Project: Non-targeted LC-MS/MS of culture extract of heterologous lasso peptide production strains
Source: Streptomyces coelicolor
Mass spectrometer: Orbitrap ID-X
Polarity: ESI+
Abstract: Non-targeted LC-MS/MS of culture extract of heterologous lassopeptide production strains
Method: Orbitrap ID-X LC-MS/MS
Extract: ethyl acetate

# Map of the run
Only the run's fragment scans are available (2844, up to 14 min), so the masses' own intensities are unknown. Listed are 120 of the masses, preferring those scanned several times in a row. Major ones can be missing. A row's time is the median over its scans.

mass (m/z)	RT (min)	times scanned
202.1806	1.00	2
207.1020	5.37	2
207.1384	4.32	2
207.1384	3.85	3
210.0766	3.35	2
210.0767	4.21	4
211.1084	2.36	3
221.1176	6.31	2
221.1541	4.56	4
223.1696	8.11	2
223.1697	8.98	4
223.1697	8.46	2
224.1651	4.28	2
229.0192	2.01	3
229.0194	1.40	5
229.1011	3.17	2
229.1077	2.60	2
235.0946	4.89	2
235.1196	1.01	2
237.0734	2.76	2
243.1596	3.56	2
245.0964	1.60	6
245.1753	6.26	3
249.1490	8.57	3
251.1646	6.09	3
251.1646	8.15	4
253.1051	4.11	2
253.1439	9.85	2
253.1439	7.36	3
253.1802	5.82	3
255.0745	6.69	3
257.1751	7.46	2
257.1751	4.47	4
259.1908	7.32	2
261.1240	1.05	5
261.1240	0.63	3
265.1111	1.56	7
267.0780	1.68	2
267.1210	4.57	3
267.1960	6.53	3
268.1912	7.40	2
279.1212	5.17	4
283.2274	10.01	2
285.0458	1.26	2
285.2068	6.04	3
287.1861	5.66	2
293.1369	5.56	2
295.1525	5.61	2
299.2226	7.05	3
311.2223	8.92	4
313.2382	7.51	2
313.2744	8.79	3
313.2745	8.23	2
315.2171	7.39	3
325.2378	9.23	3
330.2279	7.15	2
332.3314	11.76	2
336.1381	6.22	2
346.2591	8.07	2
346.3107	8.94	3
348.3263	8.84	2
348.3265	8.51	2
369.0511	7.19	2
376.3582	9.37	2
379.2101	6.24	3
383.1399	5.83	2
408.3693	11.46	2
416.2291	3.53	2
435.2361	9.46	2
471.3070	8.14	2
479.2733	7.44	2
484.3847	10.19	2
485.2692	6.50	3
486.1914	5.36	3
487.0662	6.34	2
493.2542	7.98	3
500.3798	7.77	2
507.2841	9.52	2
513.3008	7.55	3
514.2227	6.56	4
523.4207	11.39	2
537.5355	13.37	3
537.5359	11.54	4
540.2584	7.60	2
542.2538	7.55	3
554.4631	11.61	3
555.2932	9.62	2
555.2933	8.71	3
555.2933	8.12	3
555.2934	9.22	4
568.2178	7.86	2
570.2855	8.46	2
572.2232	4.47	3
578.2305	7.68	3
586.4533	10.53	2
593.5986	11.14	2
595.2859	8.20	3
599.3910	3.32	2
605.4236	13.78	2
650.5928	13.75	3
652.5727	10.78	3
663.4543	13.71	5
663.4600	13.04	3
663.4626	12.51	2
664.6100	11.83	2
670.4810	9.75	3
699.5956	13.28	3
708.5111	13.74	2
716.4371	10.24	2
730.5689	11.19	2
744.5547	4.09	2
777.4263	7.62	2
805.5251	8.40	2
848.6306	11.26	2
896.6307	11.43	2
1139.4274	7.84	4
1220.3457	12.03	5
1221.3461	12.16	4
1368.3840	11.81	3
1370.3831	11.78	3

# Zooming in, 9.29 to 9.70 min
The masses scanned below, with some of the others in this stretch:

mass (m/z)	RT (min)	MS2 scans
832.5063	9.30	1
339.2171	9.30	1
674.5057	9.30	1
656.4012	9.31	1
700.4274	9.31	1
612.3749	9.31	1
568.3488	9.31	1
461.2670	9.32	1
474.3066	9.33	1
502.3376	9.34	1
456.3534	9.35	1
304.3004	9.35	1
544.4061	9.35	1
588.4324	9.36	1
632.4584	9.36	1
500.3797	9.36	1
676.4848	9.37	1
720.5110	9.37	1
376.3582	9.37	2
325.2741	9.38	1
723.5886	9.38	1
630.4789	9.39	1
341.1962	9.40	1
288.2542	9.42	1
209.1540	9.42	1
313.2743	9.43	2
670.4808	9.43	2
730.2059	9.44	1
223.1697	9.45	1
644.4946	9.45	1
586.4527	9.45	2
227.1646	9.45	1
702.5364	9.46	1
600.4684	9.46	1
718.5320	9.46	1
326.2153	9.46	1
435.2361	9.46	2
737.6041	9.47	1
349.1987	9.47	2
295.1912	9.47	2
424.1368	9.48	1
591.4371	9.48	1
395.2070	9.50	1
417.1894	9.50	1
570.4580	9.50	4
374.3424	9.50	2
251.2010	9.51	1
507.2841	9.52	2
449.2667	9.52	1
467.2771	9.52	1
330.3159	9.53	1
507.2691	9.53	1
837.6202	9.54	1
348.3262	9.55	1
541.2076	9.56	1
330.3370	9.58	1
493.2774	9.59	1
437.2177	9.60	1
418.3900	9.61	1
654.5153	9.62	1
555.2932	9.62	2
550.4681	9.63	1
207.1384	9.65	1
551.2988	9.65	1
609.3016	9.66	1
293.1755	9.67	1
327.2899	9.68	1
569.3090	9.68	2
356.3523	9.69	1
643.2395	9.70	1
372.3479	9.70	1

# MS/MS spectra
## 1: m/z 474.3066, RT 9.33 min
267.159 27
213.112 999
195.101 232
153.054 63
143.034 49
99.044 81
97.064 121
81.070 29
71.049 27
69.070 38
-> Best ion formula, uncertain: C24H44NO8+. This ion alone may not settle the call. Estimated probability 0.80.
Peak assignments:
  213.112: C11H17O4+
  195.101: C11H15O3+
  153.054: C8H9O3+
  143.034: C6H7O4+
  99.044: C5H7O2+
  97.064: C6H9O+

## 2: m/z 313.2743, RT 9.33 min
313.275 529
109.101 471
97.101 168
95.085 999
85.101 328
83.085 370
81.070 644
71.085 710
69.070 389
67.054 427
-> Composition C19H37O3+; not identified further. Estimated probability 1.00. Likely class: Glycerolipids.
Peak assignments:
  313.275: C19H37O3+ (precursor)
  109.101: C8H13+
  97.101: C7H13+
  95.085: C7H11+
  85.101: C6H13+
  83.085: C6H11+
  81.070: C6H9+
  71.085: C5H11+
  69.070: C5H9+
  67.054: C5H7+

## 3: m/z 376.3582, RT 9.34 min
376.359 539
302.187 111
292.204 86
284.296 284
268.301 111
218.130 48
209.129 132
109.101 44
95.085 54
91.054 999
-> Composition C25H46NO+; not identified further. Estimated probability 1.00. Likely class: Benzene and substituted derivatives.
Candidates for C25H46NO [M]+, with the chance of each:
  benzyl-(2-hydroxyhexadecyl)-dimethylazanium, CCCCCCCCCCCCCCC(O)C[N+](C)(C)Cc1ccccc1 (0.12)
  C[N+](C)(CCCCCCCCCCCCCCCCO)Cc1ccccc1 (in silico) (0.09)
  something else (0.79)
Peak assignments:
  376.359: C25H46NO+ (precursor)
  284.296: C18H38NO+ loss of C7H8
  109.101: C8H13+
  95.085: C7H11+
  91.054: C7H7+

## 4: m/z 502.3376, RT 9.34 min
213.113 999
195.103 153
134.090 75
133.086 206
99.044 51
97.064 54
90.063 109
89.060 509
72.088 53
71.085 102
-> Best ion formula, uncertain: C22H44N7O6+. The call may need more than this one scan. Estimated probability 0.60.
Peak assignments:
  99.044: C5H7O2+
  97.064: C6H9O+
  71.085: C5H11+

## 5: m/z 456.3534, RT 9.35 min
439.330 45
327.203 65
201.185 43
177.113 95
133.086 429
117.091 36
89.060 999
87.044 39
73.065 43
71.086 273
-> Likely formula C22H46O8 ([M+NH4]+, ion C22H50NO8+). Estimated probability 1.00. Likely class: Organooxygen compounds.
Candidates for C22H46O8 [M+NH4]+, with the chance of each:
  CCCCCCCCOCCOCCOCCOCCOCCOCCOCCO (0.47)
  CCCCC(CC)COCCOCCOCCOCCOCCOCCOCCO (0.09)
  something else (0.44)
Peak assignments:
  201.185: C12H25O2+
  177.113: C8H17O4+
  133.086: C6H13O3+
  89.060: C4H9O2+
  73.065: C4H9O+
  71.086: C5H11+

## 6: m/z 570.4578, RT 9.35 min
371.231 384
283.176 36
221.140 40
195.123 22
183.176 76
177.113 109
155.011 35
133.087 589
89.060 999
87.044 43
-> Best ion formula, uncertain: C29H64NO9+. The call may need more than this one scan. Estimated probability 0.54.
Peak assignments:
  133.087: C6H13O3+
  89.060: C4H9O2+
  87.044: C4H7O2+

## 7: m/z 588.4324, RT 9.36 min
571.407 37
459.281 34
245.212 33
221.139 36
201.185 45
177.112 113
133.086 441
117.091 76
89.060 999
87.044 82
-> Likely formula C28H58O11 ([M+NH4]+, ion C28H62NO11+). Estimated probability 0.96. Likely class: Organooxygen compounds.
Candidates for C28H58O11 [M+NH4]+, with the chance of each:
  CCCCCCCCOCCOCCOCCOCCOCCOCCOCCOCCOCCOCCO (0.35)
  CCCCC(CC)COCCOCCOCCOCCOCCOCCOCCOCCOCCOCCO (0.07)
  something else (0.58)
Peak assignments:
  201.185: C12H25O2+
  177.112: C8H17O4+
  133.086: C6H13O3+
  117.091: C6H13O2+
  89.060: C4H9O2+
  87.044: C4H7O2+

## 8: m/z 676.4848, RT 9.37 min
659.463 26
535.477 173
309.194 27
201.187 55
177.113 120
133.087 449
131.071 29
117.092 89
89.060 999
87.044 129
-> Best ion formula, uncertain: C32H70NO13+. The call may need more than this one scan. Estimated probability 0.51.
Peak assignments:
  133.087: C6H13O3+
  117.092: C6H13O2+
  89.060: C4H9O2+
  87.044: C4H7O2+

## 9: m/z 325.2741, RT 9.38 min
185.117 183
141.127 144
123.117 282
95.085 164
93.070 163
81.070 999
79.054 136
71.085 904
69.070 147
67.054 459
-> Composition C20H37O3+; not identified further. Estimated probability 1.00.
Peak assignments:
  185.117: C10H17O3+
  141.127: C9H17O+
  123.117: C9H15+
  95.085: C7H11+
  93.070: C7H9+
  81.070: C6H9+
  79.054: C6H7+
  71.085: C5H11+
  69.070: C5H9+
  67.054: C5H7+

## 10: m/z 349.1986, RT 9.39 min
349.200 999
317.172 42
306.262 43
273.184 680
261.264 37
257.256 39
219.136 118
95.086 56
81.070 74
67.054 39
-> Best ion formula, uncertain: C18H30NaO5+. Estimated probability 0.52.
Peak assignments:
  349.200: C18H30NaO5+ (precursor)
  317.172: C17H26NaO4+ loss of CH4O
  273.184: C18H25O2+
  219.136: C12H20NaO2+
  95.086: C7H11+
  81.070: C6H9+
  67.054: C5H7+

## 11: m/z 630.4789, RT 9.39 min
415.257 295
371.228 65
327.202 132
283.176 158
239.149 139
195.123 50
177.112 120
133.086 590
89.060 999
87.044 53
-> Likely formula C31H64O11 ([M+NH4]+, ion C31H68NO11+). Estimated probability 0.82.
Candidates for C31H64O11 [M+NH4]+, with the chance of each:
  CCCCCCCCCCCOCCOCCOCCOCCOCCOCCOCCOCCOCCOCCO (0.35)
  CCCCCC(CCCCC)OCCOCCOCCOCCOCCOCCOCCOCCOCCOCCO (0.07)
  something else (0.58)
Peak assignments:
  371.228: C16H35O9+
  327.202: C14H31O8+
  283.176: C12H27O7+
  239.149: C10H23O6+
  195.123: C8H19O5+
  177.112: C8H17O4+
  133.086: C6H13O3+
  89.060: C4H9O2+
  87.044: C4H7O2+

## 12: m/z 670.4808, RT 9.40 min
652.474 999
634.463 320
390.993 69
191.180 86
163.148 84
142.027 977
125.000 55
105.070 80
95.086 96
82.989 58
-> Fragments with one fitting formula: 163.148 C12H19+, 105.070 C8H9+, 95.086 C7H11+.

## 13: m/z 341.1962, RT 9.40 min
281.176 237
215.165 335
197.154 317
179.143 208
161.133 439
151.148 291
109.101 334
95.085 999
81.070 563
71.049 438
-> Likely formula C18H28O6 ([M+H]+, ion C18H29O6+). Estimated probability 0.84.
Peak assignments:
  215.165: C12H23O3+
  197.154: C12H21O2+
  179.143: C12H19O+
  161.133: C12H17+
  151.148: C11H19+
  109.101: C8H13+
  95.085: C7H11+
  81.070: C6H9+
  71.049: C4H7O+

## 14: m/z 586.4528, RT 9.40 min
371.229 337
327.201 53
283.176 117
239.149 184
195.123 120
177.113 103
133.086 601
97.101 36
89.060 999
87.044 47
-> Likely formula C29H60O10 ([M+NH4]+, ion C29H64NO10+). Estimated probability 0.84.
Peak assignments:
  327.201: C14H31O8+
  239.149: C10H23O6+
  195.123: C8H19O5+
  177.113: C8H17O4+
  133.086: C6H13O3+
  89.060: C4H9O2+
  87.044: C4H7O2+

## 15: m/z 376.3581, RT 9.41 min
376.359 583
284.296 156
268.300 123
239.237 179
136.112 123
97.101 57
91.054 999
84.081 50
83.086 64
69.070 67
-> Likely formula C25H46NO ([M]+, ion C25H46NO+). Estimated probability 0.75. Likely class: Benzene and substituted derivatives.
Candidates for C25H46NO [M]+, with the chance of each:
  CCCCCCCCCCCCCCCC(O)[N+](C)(C)Cc1ccccc1 (in silico) (0.09)
  CCCCCCCCCCCCC(O)CCC[N+](C)(C)Cc1ccccc1 (in silico) (0.05)
  benzyl-(2-hydroxyhexadecan-3-yl)-dimethylazanium, CCCCCCCCCCCCCC(C(C)O)[N+](C)(C)Cc1ccccc1 (0.04)
  benzyl-(2-hydroxyhexadecyl)-dimethylazanium, CCCCCCCCCCCCCCC(O)C[N+](C)(C)Cc1ccccc1 (0.03)
  something else (0.79)
Peak assignments:
  376.359: C25H46NO+ (precursor)
  284.296: C18H38NO+ loss of C7H8
  268.300: C18H38N+
  239.237: C16H31O+
  136.112: C9H14N+
  97.101: C7H13+
  91.054: C7H7+
  84.081: C5H10N+
  83.086: C6H11+
  69.070: C5H9+

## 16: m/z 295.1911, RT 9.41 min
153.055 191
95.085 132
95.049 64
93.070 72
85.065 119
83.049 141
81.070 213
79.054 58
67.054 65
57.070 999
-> Likely formula C17H26O4 ([M+H]+, ion C17H27O4+). Estimated probability 0.89.
Peak assignments:
  153.055: C8H9O3+
  95.085: C7H11+
  95.049: C6H7O+
  93.070: C7H9+
  85.065: C5H9O+
  83.049: C5H7O+
  81.070: C6H9+
  79.054: C6H7+
  67.054: C5H7+
  57.070: C4H9+

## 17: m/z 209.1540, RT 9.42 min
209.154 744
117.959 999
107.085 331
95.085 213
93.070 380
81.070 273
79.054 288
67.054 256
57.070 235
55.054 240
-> Likely formula C13H20O2 ([M+H]+, ion C13H21O2+). Estimated probability 0.90.
Peak assignments:
  209.154: C13H21O2+ (precursor)
  107.085: C8H11+
  95.085: C7H11+
  93.070: C7H9+
  81.070: C6H9+
  79.054: C6H7+
  67.054: C5H7+
  57.070: C4H9+
  55.054: C4H7+

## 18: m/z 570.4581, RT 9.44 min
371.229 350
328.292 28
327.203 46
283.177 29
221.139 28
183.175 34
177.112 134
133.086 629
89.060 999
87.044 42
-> Likely formula C29H60O9 ([M+NH4]+, ion C29H64NO9+). Estimated probability 0.96. Likely class: Organooxygen compounds.
Candidates for C29H60O9 [M+NH4]+, with the chance of each:
  CCCCCCCCCCCC(C)OCCOCCOCCOCCOCCOCCOCCOCCO (0.26)
  CCCCCCCCCCCCCOCCOCCOCCOCCOCCOCCOCCOCCO (0.14)
  CCCCCCCCCCC(CC)OCCOCCOCCOCCOCCOCCOCCOCCO (in silico) (0.04)
  CCCCCCC(CCCCCC)OCCOCCOCCOCCOCCOCCOCCOCCO (in silico) (0.03)
  something else (0.53)
Peak assignments:
  177.112: C8H17O4+
  133.086: C6H13O3+
  89.060: C4H9O2+
  87.044: C4H7O2+

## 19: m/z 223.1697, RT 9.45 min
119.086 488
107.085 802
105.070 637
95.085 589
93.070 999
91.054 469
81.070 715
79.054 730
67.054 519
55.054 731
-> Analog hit: b-Caryophyllene oxide | C=C1CCC2OC2(C)CCC2C1CC2(C)C | [M+H]+ | delta +1.9793 | +O -CH2. (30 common, 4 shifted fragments) Likely C14H22O2, observed as [M+H]+. Treat the relationship as a lead only.
Peak assignments:
  119.086: C9H11+
  107.085: C8H11+
  105.070: C8H9+
  95.085: C7H11+
  93.070: C7H9+
  91.054: C7H7+
  81.070: C6H9+
  79.054: C6H7+
  67.054: C5H7+
  55.054: C4H7+

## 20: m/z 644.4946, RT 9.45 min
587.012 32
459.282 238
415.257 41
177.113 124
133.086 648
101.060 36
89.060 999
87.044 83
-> Likely formula C32H66O11 ([M+NH4]+, ion C32H70NO11+). Estimated probability 0.90. Likely class: Organooxygen compounds.
Candidates for C32H66O11 [M+NH4]+, with the chance of each:
  CCCCCCCCCCCCOCCOCCOCCOCCOCCOCCOCCOCCOCCOCCO (0.37)
  CC(C)CC(C)CC(CC(C)C)OCCOCCOCCOCCOCCOCCOCCOCCOCCOCCO (0.06)
  CCCCCCCCCCC(C)OCCOCCOCCOCCOCCOCCOCCOCCOCCOCCO (in silico) (0.04)
  something else (0.53)
Peak assignments:
  177.113: C8H17O4+
  133.086: C6H13O3+
  89.060: C4H9O2+
  87.044: C4H7O2+

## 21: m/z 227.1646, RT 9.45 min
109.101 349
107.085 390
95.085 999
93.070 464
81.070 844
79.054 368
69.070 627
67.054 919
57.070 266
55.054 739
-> The ion is best explained as C13H23O3+.
Peak assignments:
  109.101: C8H13+
  107.085: C8H11+
  95.085: C7H11+
  93.070: C7H9+
  81.070: C6H9+
  79.054: C6H7+
  69.070: C5H9+
  67.054: C5H7+
  57.070: C4H9+
  55.054: C4H7+

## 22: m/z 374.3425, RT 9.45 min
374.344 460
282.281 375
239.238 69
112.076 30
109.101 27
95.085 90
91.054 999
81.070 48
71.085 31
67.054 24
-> Likely formula C25H44NO ([M]+, ion C25H44NO+). Estimated probability 0.91. Likely class: Benzene and substituted derivatives.
Candidates for C25H44NO [M]+, with the chance of each:
  benzyl-hexadecanoyl-dimethylazanium, CCCCCCCCCCCCCCCC(=O)[N+](C)(C)Cc1ccccc1 (0.26)
  CCCCCCCCCCC(=O)CCCCC[N+](C)(C)Cc1ccccc1 (in silico) (0.06)
  something else (0.68)
Peak assignments:
  374.344: C25H44NO+ (precursor)
  95.085: C7H11+
  91.054: C7H7+
  81.070: C6H9+

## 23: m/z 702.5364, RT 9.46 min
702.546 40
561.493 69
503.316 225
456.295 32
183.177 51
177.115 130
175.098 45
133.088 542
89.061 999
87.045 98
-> Best ion formula, uncertain: C35H76NO12+.

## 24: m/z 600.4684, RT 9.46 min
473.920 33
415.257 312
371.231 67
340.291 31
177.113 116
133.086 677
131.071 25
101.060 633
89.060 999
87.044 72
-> Likely Polidocanol, CCCCCCCCCCCCOCCOCCOCCOCCOCCOCCOCCOCCOCCO or a close isomer (C30H62O10, [M+NH4]+). Estimated probability 0.83. Likely class: Organooxygen compounds.
Peak assignments:
  133.086: C6H13O3+
  101.060: C5H9O2+
  89.060: C4H9O2+
  87.044: C4H7O2+

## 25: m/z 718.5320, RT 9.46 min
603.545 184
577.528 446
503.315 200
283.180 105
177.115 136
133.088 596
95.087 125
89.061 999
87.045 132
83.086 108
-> Best ion formula, uncertain: C35H76NO13+.

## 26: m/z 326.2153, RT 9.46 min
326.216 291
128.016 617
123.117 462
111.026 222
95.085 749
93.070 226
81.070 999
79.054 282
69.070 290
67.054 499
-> Likely formula C18H31NO2S ([M+H]+, ion C18H32NO2S+). Estimated probability 0.77.
Candidates for C18H31NO2S [M+H]+, with the chance of each:
  S-farnesylcysteine, CC(C)=CCCC(C)=CCCC(C)=CCSCC(N)C(=O)O (0.19)
  something else (0.81)
Peak assignments:
  326.216: C18H32NO2S+ (precursor)
  128.016: C5H6NOS+
  123.117: C9H15+
  111.026: C6H7S+
  95.085: C7H11+
  93.070: C7H9+
  81.070: C6H9+
  79.054: C6H7+
  69.070: C5H9+
  67.054: C5H7+

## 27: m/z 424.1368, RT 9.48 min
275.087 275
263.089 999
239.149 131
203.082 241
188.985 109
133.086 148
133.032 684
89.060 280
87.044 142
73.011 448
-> Fragments with one fitting formula: 133.086 C6H13O3+, 89.060 C4H9O2+, 87.044 C4H7O2+. Commonly read as 89.060 (polyethylene glycol unit), though other structures fit.

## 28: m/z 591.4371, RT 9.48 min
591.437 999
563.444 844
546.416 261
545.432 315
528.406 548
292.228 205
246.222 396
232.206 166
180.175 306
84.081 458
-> Ion C34H59N2O6+; neutral C34H58N2O6, RDBE 7; structure open.
Peak assignments:
  591.437: C34H59N2O6+ (precursor)
  563.444: C33H59N2O5+ loss of CO
  546.416: C33H56NO5+ loss of CH3NO
  545.432: C33H57N2O4+ loss of CH2O2
  528.406: C33H54NO4+ loss of CH5NO2
  292.228: C18H30NO2+
  246.222: C17H28N+
  232.206: C16H26N+
  180.175: C12H22N+
  84.081: C5H10N+

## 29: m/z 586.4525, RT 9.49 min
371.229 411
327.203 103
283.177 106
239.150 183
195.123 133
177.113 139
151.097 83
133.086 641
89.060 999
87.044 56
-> Likely formula C29H60O10 ([M+NH4]+, ion C29H64NO10+). Estimated probability 0.84.
Peak assignments:
  283.177: C15H25NO4+•
  195.123: C8H19O5+
  177.113: C8H17O4+
  151.097: C6H15O4+
  133.086: C6H13O3+
  89.060: C4H9O2+
  87.044: C4H7O2+

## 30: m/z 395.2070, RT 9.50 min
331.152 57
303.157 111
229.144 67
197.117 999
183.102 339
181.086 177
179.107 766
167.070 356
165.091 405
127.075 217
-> Best ion formula, uncertain: C21H31O7+. Estimated probability 0.64.
Peak assignments:
  229.144: C12H21O4+
  197.117: C11H17O3+
  183.102: C10H15O3+
  181.086: C10H13O3+
  179.107: C11H15O2+
  167.070: C9H11O3+
  165.091: C10H13O2+
  127.075: C7H11O2+

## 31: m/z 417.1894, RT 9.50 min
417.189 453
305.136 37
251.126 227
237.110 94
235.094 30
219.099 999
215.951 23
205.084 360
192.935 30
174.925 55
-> Best ion formula, uncertain: C21H30NaO7+. Estimated probability 0.88.
Peak assignments:
  417.189: C21H30NaO7+ (precursor)
  251.126: C12H20NaO4+
  237.110: C11H18NaO4+
  219.099: C11H16NaO3+
  205.084: C10H14NaO3+

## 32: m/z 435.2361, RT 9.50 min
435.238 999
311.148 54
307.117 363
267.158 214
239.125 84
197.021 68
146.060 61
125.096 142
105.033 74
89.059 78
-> Best ion formula, uncertain: C22H36NaO7+. A better scan would help confirm this. Estimated probability 0.75.
Peak assignments:
  435.238: C22H36NaO7+ (precursor)
  311.148: C16H23O6+
  267.158: C15H23O4+
  239.125: C11H20NaO4+
  125.096: C8H13O+
  105.033: C7H5O+
  89.059: C4H9O2+

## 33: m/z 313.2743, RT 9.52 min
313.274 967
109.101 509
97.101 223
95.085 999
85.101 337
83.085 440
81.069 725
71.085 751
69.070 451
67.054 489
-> Composition C19H37O3+; not identified further. Estimated probability 1.00. Likely class: Glycerolipids.
Peak assignments:
  313.274: C19H37O3+ (precursor)
  109.101: C8H13+
  97.101: C7H13+
  95.085: C7H11+
  85.101: C6H13+
  83.085: C6H11+
  81.069: C6H9+
  71.085: C5H11+
  69.070: C5H9+
  67.054: C5H7+

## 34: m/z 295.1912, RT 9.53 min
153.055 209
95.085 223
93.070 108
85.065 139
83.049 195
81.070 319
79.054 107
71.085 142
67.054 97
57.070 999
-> Likely formula C17H26O4 ([M+H]+, ion C17H27O4+). Estimated probability 0.89.
Peak assignments:
  153.055: C8H9O3+
  95.085: C7H11+
  93.070: C7H9+
  85.065: C5H9O+
  83.049: C5H7O+
  81.070: C6H9+
  79.054: C6H7+
  71.085: C5H11+
  67.054: C5H7+
  57.070: C4H9+

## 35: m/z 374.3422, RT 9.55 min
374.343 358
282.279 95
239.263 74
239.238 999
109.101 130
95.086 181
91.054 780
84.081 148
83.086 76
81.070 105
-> Likely formula C25H44NO ([M]+, ion C25H44NO+). Estimated probability 0.88. Likely class: Benzene and substituted derivatives.
Candidates for C25H44NO [M]+, with the chance of each:
  CCCCCCCCCCCC(=O)CCCC[N+](C)(C)Cc1ccccc1 (in silico) (0.15)
  CCCCCCCCCCCCC(=O)CCC[N+](C)(C)Cc1ccccc1 (in silico) (0.06)
  something else (0.79)
Peak assignments:
  374.343: C25H44NO+ (precursor)
  282.279: C18H36NO+ loss of C7H8
  239.238: C16H31O+
  109.101: C8H13+
  95.086: C7H11+
  91.054: C7H7+
  84.081: C5H10N+
  83.086: C6H11+
  81.070: C6H9+

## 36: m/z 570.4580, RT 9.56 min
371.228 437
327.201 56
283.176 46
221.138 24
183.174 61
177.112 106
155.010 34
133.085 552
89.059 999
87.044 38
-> Likely formula C29H60O9 ([M+NH4]+, ion C29H64NO9+). Estimated probability 0.95. Likely class: Organooxygen compounds.
Candidates for C29H60O9 [M+NH4]+, with the chance of each:
  CCCCCCCCCCCC(C)OCCOCCOCCOCCOCCOCCOCCOCCO (0.26)
  CCCCCCCCCCCCCOCCOCCOCCOCCOCCOCCOCCOCCO (0.14)
  CCCCCCCCCCC(CC)OCCOCCOCCOCCOCCOCCOCCOCCO (in silico) (0.04)
  CCCCCCC(CCCCCC)OCCOCCOCCOCCOCCOCCOCCOCCO (in silico) (0.03)
  something else (0.53)
Peak assignments:
  371.228: C16H35O9+
  327.201: C14H31O8+
  283.176: C12H27O7+
  183.174: C12H23O+
  177.112: C8H17O4+
  133.085: C6H13O3+
  89.059: C4H9O2+

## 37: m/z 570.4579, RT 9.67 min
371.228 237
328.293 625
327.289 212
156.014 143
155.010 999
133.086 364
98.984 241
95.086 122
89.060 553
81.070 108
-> Composition C29H64NO9+; not identified further. A better scan would help confirm this.

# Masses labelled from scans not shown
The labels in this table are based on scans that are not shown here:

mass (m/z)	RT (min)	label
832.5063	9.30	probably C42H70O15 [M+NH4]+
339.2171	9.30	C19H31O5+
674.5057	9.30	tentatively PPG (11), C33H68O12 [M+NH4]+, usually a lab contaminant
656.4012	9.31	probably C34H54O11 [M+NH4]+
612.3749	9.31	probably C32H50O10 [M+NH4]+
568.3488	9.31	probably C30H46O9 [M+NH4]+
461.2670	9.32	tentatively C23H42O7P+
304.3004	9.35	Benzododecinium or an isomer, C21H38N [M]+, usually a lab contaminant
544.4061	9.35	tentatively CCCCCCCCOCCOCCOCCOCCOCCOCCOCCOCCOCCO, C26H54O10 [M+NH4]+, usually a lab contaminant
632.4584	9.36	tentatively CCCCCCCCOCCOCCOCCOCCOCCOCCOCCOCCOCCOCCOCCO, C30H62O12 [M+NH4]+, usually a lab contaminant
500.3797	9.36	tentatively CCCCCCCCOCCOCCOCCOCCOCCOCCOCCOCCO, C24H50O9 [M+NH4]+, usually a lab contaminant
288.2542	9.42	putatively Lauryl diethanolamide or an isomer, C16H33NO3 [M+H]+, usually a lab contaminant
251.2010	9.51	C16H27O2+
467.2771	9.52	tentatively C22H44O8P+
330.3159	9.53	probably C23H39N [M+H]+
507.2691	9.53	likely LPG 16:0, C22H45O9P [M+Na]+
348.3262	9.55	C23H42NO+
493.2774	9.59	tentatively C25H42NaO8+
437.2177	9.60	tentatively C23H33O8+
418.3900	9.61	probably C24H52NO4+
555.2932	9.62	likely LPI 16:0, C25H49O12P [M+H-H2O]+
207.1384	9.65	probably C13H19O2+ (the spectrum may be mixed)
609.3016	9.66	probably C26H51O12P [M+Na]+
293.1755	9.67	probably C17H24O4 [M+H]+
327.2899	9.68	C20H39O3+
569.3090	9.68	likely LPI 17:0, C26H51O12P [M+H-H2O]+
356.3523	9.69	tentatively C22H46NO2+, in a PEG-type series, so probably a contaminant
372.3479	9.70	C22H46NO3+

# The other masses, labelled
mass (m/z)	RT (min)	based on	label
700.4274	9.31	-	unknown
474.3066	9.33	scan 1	tentatively C24H44NO8+
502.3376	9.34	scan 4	tentatively C22H44N7O6+
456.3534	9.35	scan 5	probably C22H46O8 [M+NH4]+, in a PEG-type series, so probably a contaminant
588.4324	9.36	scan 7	probably C28H58O11 [M+NH4]+, in a PEG-type series, so probably a contaminant
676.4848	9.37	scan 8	tentatively C32H70NO13+, in a PEG-type series, so probably a contaminant
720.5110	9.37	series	likely a PEG-type polymer or detergent, one of a series with steps of C2H4O
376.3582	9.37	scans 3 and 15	probably C25H46NO [M]+
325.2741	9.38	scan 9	C20H37O3+
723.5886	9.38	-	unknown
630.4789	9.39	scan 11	probably C31H64O11 [M+NH4]+
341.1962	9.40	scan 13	probably C18H28O6 [M+H]+
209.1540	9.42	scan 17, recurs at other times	probably C13H20O2 [M+H]+ (perhaps background, or a peak's tail)
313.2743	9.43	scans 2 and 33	C19H37O3+
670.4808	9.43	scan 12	unknown
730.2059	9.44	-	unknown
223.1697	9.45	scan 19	probably C14H22O2 [M+H]+
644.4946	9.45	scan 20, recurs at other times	probably C32H66O11 [M+NH4]+ (perhaps background, or a peak's tail)
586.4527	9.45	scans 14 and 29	probably C29H60O10 [M+NH4]+
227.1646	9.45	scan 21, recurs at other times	C13H23O3+ (perhaps background, or a peak's tail)
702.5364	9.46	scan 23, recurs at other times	tentatively C35H76NO12+ (perhaps background, or a peak's tail)
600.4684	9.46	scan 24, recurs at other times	likely Polidocanol or an isomer, C30H62O10 [M+NH4]+, usually a lab contaminant (perhaps background, or a peak's tail)
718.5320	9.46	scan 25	tentatively C35H76NO13+
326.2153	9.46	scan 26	probably C18H31NO2S [M+H]+
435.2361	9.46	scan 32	tentatively C22H36NaO7+
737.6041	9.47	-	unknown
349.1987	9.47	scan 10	tentatively C18H30NaO5+
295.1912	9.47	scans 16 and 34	probably C17H26O4 [M+H]+
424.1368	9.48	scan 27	unknown
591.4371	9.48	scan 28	C34H59N2O6+
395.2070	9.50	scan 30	tentatively C21H31O7+
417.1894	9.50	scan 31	tentatively C21H30NaO7+
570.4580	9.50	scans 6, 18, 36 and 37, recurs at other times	probably C29H60O9 [M+NH4]+ (perhaps background, or a peak's tail)
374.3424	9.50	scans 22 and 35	probably C25H44NO [M]+
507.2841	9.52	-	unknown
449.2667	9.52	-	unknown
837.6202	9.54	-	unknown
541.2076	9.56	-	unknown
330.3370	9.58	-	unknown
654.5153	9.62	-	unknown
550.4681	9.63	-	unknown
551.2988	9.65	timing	probably [M+H-2H2O]+ of the molecule that gives 569.3090 (likely LPI 17:0)
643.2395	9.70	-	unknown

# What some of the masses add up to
- At 9.68 min, 2 masses probably come from one molecule, likely LPI 17:0 (C26H51O12P): 569.3090 [M+H-H2O]+ and 551.2988 [M+H-2H2O]+.